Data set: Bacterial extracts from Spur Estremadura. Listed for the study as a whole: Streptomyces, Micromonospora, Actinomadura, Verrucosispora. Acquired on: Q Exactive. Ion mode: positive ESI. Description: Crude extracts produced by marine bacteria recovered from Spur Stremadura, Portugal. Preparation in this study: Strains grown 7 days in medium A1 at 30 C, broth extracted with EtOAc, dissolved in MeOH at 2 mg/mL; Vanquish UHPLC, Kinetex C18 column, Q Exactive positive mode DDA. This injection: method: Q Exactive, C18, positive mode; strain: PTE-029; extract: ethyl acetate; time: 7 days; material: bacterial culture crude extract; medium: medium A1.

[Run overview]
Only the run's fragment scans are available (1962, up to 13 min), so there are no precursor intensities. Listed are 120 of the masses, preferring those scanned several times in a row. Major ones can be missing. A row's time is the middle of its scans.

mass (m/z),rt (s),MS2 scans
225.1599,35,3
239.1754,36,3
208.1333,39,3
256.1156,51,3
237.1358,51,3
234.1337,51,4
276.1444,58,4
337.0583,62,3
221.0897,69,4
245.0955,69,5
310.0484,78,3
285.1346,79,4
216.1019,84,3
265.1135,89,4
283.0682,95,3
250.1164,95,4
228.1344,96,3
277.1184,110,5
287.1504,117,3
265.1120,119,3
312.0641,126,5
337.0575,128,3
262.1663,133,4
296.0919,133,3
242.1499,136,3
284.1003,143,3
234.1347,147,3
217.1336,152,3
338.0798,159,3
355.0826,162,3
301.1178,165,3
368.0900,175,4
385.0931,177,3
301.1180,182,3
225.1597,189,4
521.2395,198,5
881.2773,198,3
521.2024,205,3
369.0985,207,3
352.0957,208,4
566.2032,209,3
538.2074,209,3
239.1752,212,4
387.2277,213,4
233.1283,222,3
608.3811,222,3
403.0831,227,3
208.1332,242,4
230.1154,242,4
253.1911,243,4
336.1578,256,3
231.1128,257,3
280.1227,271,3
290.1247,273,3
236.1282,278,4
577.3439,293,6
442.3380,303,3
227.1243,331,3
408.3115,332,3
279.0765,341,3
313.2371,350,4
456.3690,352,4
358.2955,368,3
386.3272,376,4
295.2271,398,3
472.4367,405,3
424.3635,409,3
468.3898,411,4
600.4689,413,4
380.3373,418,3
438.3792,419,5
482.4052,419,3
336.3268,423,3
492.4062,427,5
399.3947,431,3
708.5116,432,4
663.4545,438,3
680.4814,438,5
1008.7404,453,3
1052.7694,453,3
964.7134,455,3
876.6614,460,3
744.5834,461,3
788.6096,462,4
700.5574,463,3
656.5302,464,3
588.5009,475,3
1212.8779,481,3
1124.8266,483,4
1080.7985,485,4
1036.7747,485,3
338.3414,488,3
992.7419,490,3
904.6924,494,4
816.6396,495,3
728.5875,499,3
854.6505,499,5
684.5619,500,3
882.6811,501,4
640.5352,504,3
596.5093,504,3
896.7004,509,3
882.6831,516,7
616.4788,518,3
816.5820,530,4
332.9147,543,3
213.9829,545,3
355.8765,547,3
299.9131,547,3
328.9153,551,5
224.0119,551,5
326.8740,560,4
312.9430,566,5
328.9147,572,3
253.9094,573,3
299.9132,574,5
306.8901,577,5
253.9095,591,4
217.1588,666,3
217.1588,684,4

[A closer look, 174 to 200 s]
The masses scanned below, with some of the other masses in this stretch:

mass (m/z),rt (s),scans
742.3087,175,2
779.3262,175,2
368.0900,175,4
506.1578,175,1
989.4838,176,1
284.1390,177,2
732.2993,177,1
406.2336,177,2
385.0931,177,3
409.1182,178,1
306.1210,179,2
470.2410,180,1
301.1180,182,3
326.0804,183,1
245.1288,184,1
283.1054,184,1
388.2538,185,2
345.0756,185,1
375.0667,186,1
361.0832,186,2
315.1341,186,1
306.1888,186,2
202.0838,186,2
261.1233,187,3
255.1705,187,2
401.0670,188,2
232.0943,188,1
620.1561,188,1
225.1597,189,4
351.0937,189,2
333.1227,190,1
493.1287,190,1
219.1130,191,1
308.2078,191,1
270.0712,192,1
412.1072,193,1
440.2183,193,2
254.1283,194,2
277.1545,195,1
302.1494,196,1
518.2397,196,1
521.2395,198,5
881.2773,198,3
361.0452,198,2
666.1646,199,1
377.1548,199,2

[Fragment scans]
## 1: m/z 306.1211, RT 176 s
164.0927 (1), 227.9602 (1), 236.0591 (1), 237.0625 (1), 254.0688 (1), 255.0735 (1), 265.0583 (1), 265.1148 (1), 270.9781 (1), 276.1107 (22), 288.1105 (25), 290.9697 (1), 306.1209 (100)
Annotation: Ion C16H17N3NaO2+, likely [M+Na]+ of C16H17N3O2; structure open. Another ion of the same compound would help confirm this. (p = 0.87)

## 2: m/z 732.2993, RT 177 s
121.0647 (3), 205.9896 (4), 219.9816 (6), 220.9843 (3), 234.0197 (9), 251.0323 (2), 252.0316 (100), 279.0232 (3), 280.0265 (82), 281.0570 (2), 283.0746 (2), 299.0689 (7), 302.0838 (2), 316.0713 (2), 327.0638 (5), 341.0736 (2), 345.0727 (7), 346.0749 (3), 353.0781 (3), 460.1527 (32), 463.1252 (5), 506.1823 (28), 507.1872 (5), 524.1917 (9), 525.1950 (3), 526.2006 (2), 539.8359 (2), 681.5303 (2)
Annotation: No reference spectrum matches. Ranked ion formulas (unconfirmed): C38H47NNaO12+ 0.13.

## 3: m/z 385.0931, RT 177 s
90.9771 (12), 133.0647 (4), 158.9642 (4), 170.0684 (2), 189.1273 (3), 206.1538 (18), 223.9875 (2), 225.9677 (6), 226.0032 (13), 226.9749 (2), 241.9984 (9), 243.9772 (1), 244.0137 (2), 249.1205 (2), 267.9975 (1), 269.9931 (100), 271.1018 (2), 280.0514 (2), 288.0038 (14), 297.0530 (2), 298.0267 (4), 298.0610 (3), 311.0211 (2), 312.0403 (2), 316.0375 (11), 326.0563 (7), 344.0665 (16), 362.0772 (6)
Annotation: Reads as iron adduct ion (FeC16H25O7+). (p = 0.58)

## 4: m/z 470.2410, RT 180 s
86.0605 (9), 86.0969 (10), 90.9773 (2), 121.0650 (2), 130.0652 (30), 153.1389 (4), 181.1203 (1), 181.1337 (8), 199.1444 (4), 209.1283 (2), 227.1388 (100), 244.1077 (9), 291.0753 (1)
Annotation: Ion formula C24H32N5O5+; adduct and structure open. (p = 0.97) Class: Carboxylic acids and derivatives.

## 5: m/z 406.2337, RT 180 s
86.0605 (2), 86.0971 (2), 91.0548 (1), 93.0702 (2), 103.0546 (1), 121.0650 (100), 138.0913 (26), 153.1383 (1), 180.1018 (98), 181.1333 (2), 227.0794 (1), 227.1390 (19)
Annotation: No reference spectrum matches. Ranked ion formulas (unconfirmed): C21H32N3O5+ 0.59. The first would be C21H31N3O5 as [M+H]+. Under C21H32N3O5+: fragment formulas: 227.1390 C11H19N2O3+, 180.1018 C10H14NO2+, 138.0913 C8H12NO+, 121.0650 C8H9O+.

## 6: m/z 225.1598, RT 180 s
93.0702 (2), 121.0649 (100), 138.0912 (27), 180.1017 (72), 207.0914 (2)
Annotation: Peaks explained: 180.1017 C10H14NO2+, 138.0912 C8H12NO+, 121.0649 C8H9O+. Ion formula C12H21N2O2+; adduct and structure open. (p = 1.00). Class: Phenols.
Ranked candidates for C12H17NO2 [M+NH4]+: 0.20 C4 0 N-Acyl Tyramine, CCCC(=O)NCCc1ccc(O)cc1; 0.80 not listed

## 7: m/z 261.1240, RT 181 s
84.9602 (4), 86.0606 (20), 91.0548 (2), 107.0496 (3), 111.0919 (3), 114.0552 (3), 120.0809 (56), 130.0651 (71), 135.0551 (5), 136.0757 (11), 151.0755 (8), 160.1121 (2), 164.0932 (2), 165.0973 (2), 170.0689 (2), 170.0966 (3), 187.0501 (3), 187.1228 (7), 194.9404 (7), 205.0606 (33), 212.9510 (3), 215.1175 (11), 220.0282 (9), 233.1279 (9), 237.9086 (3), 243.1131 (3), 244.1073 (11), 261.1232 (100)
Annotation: Ion formula C14H17N2O3+; adduct and structure open. (p = 1.00)

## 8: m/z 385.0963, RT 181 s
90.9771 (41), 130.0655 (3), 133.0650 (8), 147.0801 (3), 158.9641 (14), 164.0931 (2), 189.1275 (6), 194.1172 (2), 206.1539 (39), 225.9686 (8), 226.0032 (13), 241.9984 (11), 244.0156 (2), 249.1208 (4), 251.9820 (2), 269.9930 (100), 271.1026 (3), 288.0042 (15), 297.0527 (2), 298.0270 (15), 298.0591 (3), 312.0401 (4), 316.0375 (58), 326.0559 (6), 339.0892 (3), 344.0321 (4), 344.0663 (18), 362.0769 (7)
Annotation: Reads as iron adduct ion (FeC16H25O7+). (p = 0.58)

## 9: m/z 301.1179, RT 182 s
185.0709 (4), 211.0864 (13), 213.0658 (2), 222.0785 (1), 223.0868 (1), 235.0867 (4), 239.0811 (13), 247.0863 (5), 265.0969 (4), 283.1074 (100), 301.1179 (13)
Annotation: Fragments: 283.1074 C16H15N2O3+, 265.0969 C16H13N2O2+, 247.0863 C16H11N2O+, 239.0811 C14H11N2O2+, 211.0864 C13H11N2O+. [M+H]+ of C16H16N2O4; best candidate, uncertain: 3,4,5-trihydroxy-1-(9H-pyrido[3,4-b]indol-1-yl)pentan-1-one, O=C(CC(O)C(O)CO)c1nccc2c1[nH]c1ccccc12. (p = 0.64). Class: Harmala alkaloids.
Ranked candidates for C16H16N2O4 [M+H]+: 0.64 3,4,5-trihydroxy-1-(9H-pyrido[3,4-b]indol-1-yl)pentan-1-one, O=C(CC(O)C(O)CO)c1nccc2c1[nH]c1ccccc12; 0.03 3,4,5-trihydroxy-2-(9H-pyrido[3,4-b]indol-1-yl)pentanal, O=CC(c1nccc2c1[nH]c1ccccc12)C(O)C(O)CO; 0.33 not listed

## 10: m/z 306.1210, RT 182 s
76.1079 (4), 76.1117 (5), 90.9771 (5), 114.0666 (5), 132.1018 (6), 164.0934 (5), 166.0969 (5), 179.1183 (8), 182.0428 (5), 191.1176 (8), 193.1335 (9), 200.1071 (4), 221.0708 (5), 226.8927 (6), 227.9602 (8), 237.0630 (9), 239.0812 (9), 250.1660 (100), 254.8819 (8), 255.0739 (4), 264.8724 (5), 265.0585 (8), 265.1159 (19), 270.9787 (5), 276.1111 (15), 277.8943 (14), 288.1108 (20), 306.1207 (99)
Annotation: Ion formula C16H17N3NaO2+; adduct and structure open. Another ion of the same compound would help confirm this.

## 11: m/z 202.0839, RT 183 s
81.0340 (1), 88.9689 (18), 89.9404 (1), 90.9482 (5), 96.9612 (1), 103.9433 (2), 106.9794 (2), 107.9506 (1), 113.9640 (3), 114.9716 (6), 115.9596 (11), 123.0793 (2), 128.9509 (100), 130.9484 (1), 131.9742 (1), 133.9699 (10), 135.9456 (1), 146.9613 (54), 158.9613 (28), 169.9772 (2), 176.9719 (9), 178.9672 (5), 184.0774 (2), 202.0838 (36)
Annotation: Reads as inorganic or metal-containing ion. (p = 0.80)

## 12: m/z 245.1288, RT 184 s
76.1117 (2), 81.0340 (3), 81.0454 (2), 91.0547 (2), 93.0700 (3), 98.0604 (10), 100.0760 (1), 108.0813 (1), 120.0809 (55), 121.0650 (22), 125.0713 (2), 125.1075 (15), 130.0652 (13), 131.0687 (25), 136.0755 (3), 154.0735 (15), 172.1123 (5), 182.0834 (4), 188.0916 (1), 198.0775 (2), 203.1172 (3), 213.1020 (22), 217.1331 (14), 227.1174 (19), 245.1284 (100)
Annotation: Ion C14H17N2O2+, likely [M+H]+ of C14H16N2O2; structure open. (p = 0.91). Class: Carboxylic acids and derivatives.
Ranked candidates: 0.48 cyclo(L-Phe-D-Pro), O=C1NC(Cc2ccccc2)C(=O)N2CCCC12 as [M+H]+; 0.03 Prolylyphenylalanine, O=C(O)C(Cc1ccccc1)NC(=O)C1CCCN1 as [M+H-H2O]+; 0.49 not listed

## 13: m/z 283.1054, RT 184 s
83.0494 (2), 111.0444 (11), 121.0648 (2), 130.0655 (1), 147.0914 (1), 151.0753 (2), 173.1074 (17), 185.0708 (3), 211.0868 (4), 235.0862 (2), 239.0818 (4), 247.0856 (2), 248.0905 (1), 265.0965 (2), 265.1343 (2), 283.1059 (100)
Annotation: Best ion formula, uncertain: C14H16N2NaO3+. This scan alone may not settle the call. (p = 0.74)

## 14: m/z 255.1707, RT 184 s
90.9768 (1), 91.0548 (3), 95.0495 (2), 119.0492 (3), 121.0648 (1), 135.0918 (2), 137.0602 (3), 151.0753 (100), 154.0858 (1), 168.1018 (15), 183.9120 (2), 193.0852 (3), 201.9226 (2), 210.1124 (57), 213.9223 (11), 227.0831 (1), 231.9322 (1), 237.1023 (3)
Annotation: Ion C13H23N2O3+, likely [M+NH4]+ of C13H19NO3; structure open. (p = 0.86).
Ranked candidates for C13H19NO3 [M+NH4]+: 0.15 CCCC(=O)NCCc1ccc(O)c(OC)c1 (in silico); 0.06 COc1cc(CCNC(=O)C(C)C)ccc1O (in silico); 0.79 not listed

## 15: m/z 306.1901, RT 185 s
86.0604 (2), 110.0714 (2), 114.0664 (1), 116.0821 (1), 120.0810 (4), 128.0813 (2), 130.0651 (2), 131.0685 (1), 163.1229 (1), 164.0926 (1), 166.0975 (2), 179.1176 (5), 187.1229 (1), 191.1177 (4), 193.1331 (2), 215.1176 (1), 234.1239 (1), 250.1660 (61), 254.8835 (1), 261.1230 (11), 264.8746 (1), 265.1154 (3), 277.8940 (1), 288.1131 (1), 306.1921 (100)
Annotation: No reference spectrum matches. Ranked ion formulas (unconfirmed): C14H28NO6+ 0.16. Fragments with one fitting formula: 120.0810 C8H10N+.

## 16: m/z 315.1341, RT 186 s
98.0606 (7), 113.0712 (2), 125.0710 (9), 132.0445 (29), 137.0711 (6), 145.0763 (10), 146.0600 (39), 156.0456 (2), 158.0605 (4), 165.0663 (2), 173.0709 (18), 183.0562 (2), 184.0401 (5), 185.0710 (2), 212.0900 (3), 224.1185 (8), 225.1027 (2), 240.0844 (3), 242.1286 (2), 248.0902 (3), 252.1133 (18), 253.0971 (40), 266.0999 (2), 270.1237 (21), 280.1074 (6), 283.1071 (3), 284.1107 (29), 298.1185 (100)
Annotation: Assigned product ions: 253.0971 C15H13N2O2+, 173.0709 C10H9N2O+, 146.0600 C9H8NO+, 145.0763 C9H9N2+, 132.0445 C8H6NO+, 125.0710 C6H9N2O+. Best ion formula, uncertain: C17H19N2O4+.

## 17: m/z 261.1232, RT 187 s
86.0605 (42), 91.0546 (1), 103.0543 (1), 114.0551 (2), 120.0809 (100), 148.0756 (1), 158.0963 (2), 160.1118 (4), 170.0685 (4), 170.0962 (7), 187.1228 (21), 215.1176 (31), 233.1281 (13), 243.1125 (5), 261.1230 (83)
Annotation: Characteristic ions: 120.0809 phenylalanine immonium. Level 3: C14H16N2O3 | [M+H]+ | cyclo(-L-Phe-D-6-Hyp) or isomer | O=C1C(Cc2ccccc2)NC(=O)C2(O)CCCN12. Compound class: Organic acids and derivatives > Carboxylic acids and derivatives.

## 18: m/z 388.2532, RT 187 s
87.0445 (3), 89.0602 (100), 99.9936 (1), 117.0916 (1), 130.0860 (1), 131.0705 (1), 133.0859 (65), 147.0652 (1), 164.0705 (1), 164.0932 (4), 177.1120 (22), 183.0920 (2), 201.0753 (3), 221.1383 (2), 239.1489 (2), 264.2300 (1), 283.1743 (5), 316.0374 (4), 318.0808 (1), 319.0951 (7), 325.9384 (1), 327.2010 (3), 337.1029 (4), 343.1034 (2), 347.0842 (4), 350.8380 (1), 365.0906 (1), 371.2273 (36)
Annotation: [M+NH4]+ of C16H34O9, probably Octaethylene glycol, OCCOCCOCCOCCOCCOCCOCCOCCO. (p = 0.90). Class: Organooxygen compounds.
Ranked candidates for C16H34O9 [M+NH4]+: 0.90 Octaethylene glycol, OCCOCCOCCOCCOCCOCCOCCOCCO; 0.10 not listed

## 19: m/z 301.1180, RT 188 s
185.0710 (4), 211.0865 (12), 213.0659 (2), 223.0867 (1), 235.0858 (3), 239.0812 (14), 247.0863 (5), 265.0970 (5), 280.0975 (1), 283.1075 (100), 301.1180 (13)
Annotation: [M+H]+ of C16H16N2O4; best candidate, uncertain: 3,4,5-trihydroxy-1-(9H-pyrido[3,4-b]indol-1-yl)pentan-1-one, O=C(CC(O)C(O)CO)c1nccc2c1[nH]c1ccccc12. (p = 0.64). Class: Harmala alkaloids.
Ranked candidates for C16H16N2O4 [M+H]+: 0.64 3,4,5-trihydroxy-1-(9H-pyrido[3,4-b]indol-1-yl)pentan-1-one, O=C(CC(O)C(O)CO)c1nccc2c1[nH]c1ccccc12; 0.03 3,4,5-trihydroxy-2-(9H-pyrido[3,4-b]indol-1-yl)pentanal, O=CC(c1nccc2c1[nH]c1ccccc12)C(O)C(O)CO; 0.33 not listed

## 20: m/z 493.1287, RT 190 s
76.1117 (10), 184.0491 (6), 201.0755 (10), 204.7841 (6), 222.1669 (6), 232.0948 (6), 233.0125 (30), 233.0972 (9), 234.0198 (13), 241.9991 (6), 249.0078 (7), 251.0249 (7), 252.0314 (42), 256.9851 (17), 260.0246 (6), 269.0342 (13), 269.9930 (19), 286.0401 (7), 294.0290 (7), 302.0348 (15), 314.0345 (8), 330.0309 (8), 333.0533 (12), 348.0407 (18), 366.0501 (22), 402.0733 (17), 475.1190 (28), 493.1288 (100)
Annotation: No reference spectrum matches. Ranked ion formulas (unconfirmed): C22H25N2O9S+ 0.16. Precursor loses H2O to 475.1190.

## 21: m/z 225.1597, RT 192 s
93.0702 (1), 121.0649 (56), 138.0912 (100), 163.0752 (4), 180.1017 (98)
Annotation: Ion formula C12H21N2O2+; adduct and structure open. (p = 1.00). Class: Phenols.
Ranked candidates for C12H17NO2 [M+NH4]+: 0.20 C4 0 N-Acyl Tyramine, CCCC(=O)NCCc1ccc(O)cc1; 0.80 not listed

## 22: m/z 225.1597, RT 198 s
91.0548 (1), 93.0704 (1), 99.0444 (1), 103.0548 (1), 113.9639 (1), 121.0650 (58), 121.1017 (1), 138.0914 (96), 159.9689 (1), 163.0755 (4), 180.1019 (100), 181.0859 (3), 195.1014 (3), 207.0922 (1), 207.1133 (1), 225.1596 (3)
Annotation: Assigned product ions: 180.1019 C10H14NO2+, 138.0914 C8H12NO+, 121.0650 C8H9O+. Ion formula C12H21N2O2+; adduct and structure open. (p = 1.00) Class: Phenols.

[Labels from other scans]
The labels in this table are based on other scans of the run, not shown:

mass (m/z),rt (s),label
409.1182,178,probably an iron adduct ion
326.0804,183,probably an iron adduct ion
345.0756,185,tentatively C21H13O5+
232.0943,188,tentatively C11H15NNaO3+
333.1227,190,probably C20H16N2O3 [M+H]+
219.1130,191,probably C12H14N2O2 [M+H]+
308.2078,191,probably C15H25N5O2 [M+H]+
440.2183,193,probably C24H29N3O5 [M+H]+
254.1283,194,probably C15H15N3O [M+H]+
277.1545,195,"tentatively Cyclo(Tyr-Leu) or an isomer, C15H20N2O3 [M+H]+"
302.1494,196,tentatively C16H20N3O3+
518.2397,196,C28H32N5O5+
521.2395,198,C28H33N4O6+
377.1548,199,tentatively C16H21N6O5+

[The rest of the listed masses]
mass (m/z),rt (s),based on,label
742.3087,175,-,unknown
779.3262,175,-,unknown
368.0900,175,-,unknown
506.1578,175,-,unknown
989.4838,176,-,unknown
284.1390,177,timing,probably [M+H]+ of the molecule that gives 306.1210 (C16H17N3O2)
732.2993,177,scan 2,unknown
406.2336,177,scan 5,unknown
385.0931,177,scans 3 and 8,probably an iron adduct ion
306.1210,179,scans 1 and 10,probably C16H17N3O2 [M+Na]+
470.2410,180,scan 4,C24H32N5O5+
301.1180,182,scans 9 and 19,"tentatively 3,4,5-trihydroxy-1-(9H-pyrido[3,4-b]indol-1-yl)pentan-1-one, C16H16N2O4 [M+H]+"
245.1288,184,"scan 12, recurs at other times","probably C14H16N2O2 [M+H]+ (perhaps background, or a peak's tail)"
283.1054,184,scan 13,tentatively C14H16N2NaO3+
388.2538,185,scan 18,"likely Octaethylene glycol, C16H34O9 [M+NH4]+, usually a lab contaminant"
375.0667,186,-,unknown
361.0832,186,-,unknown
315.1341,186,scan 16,tentatively C17H19N2O4+
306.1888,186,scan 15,unknown
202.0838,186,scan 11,probably an inorganic or metal-containing ion
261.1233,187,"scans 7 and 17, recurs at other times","tentatively cyclo(-L-Phe-D-6-Hyp) or an isomer, C14H16N2O3 [M+H]+ (perhaps background, or a peak's tail)"
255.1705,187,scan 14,probably C13H19NO3 [M+NH4]+
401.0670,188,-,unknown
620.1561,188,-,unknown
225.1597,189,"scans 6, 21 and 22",C12H21N2O2+
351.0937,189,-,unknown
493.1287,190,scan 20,unknown
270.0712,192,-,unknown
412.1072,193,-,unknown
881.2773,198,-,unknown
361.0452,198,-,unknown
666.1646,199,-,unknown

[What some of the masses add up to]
- At 179 s, 2 masses probably come from one molecule, C16H17N3O2: 306.1210 [M+Na]+ and 284.1390 [M+H]+.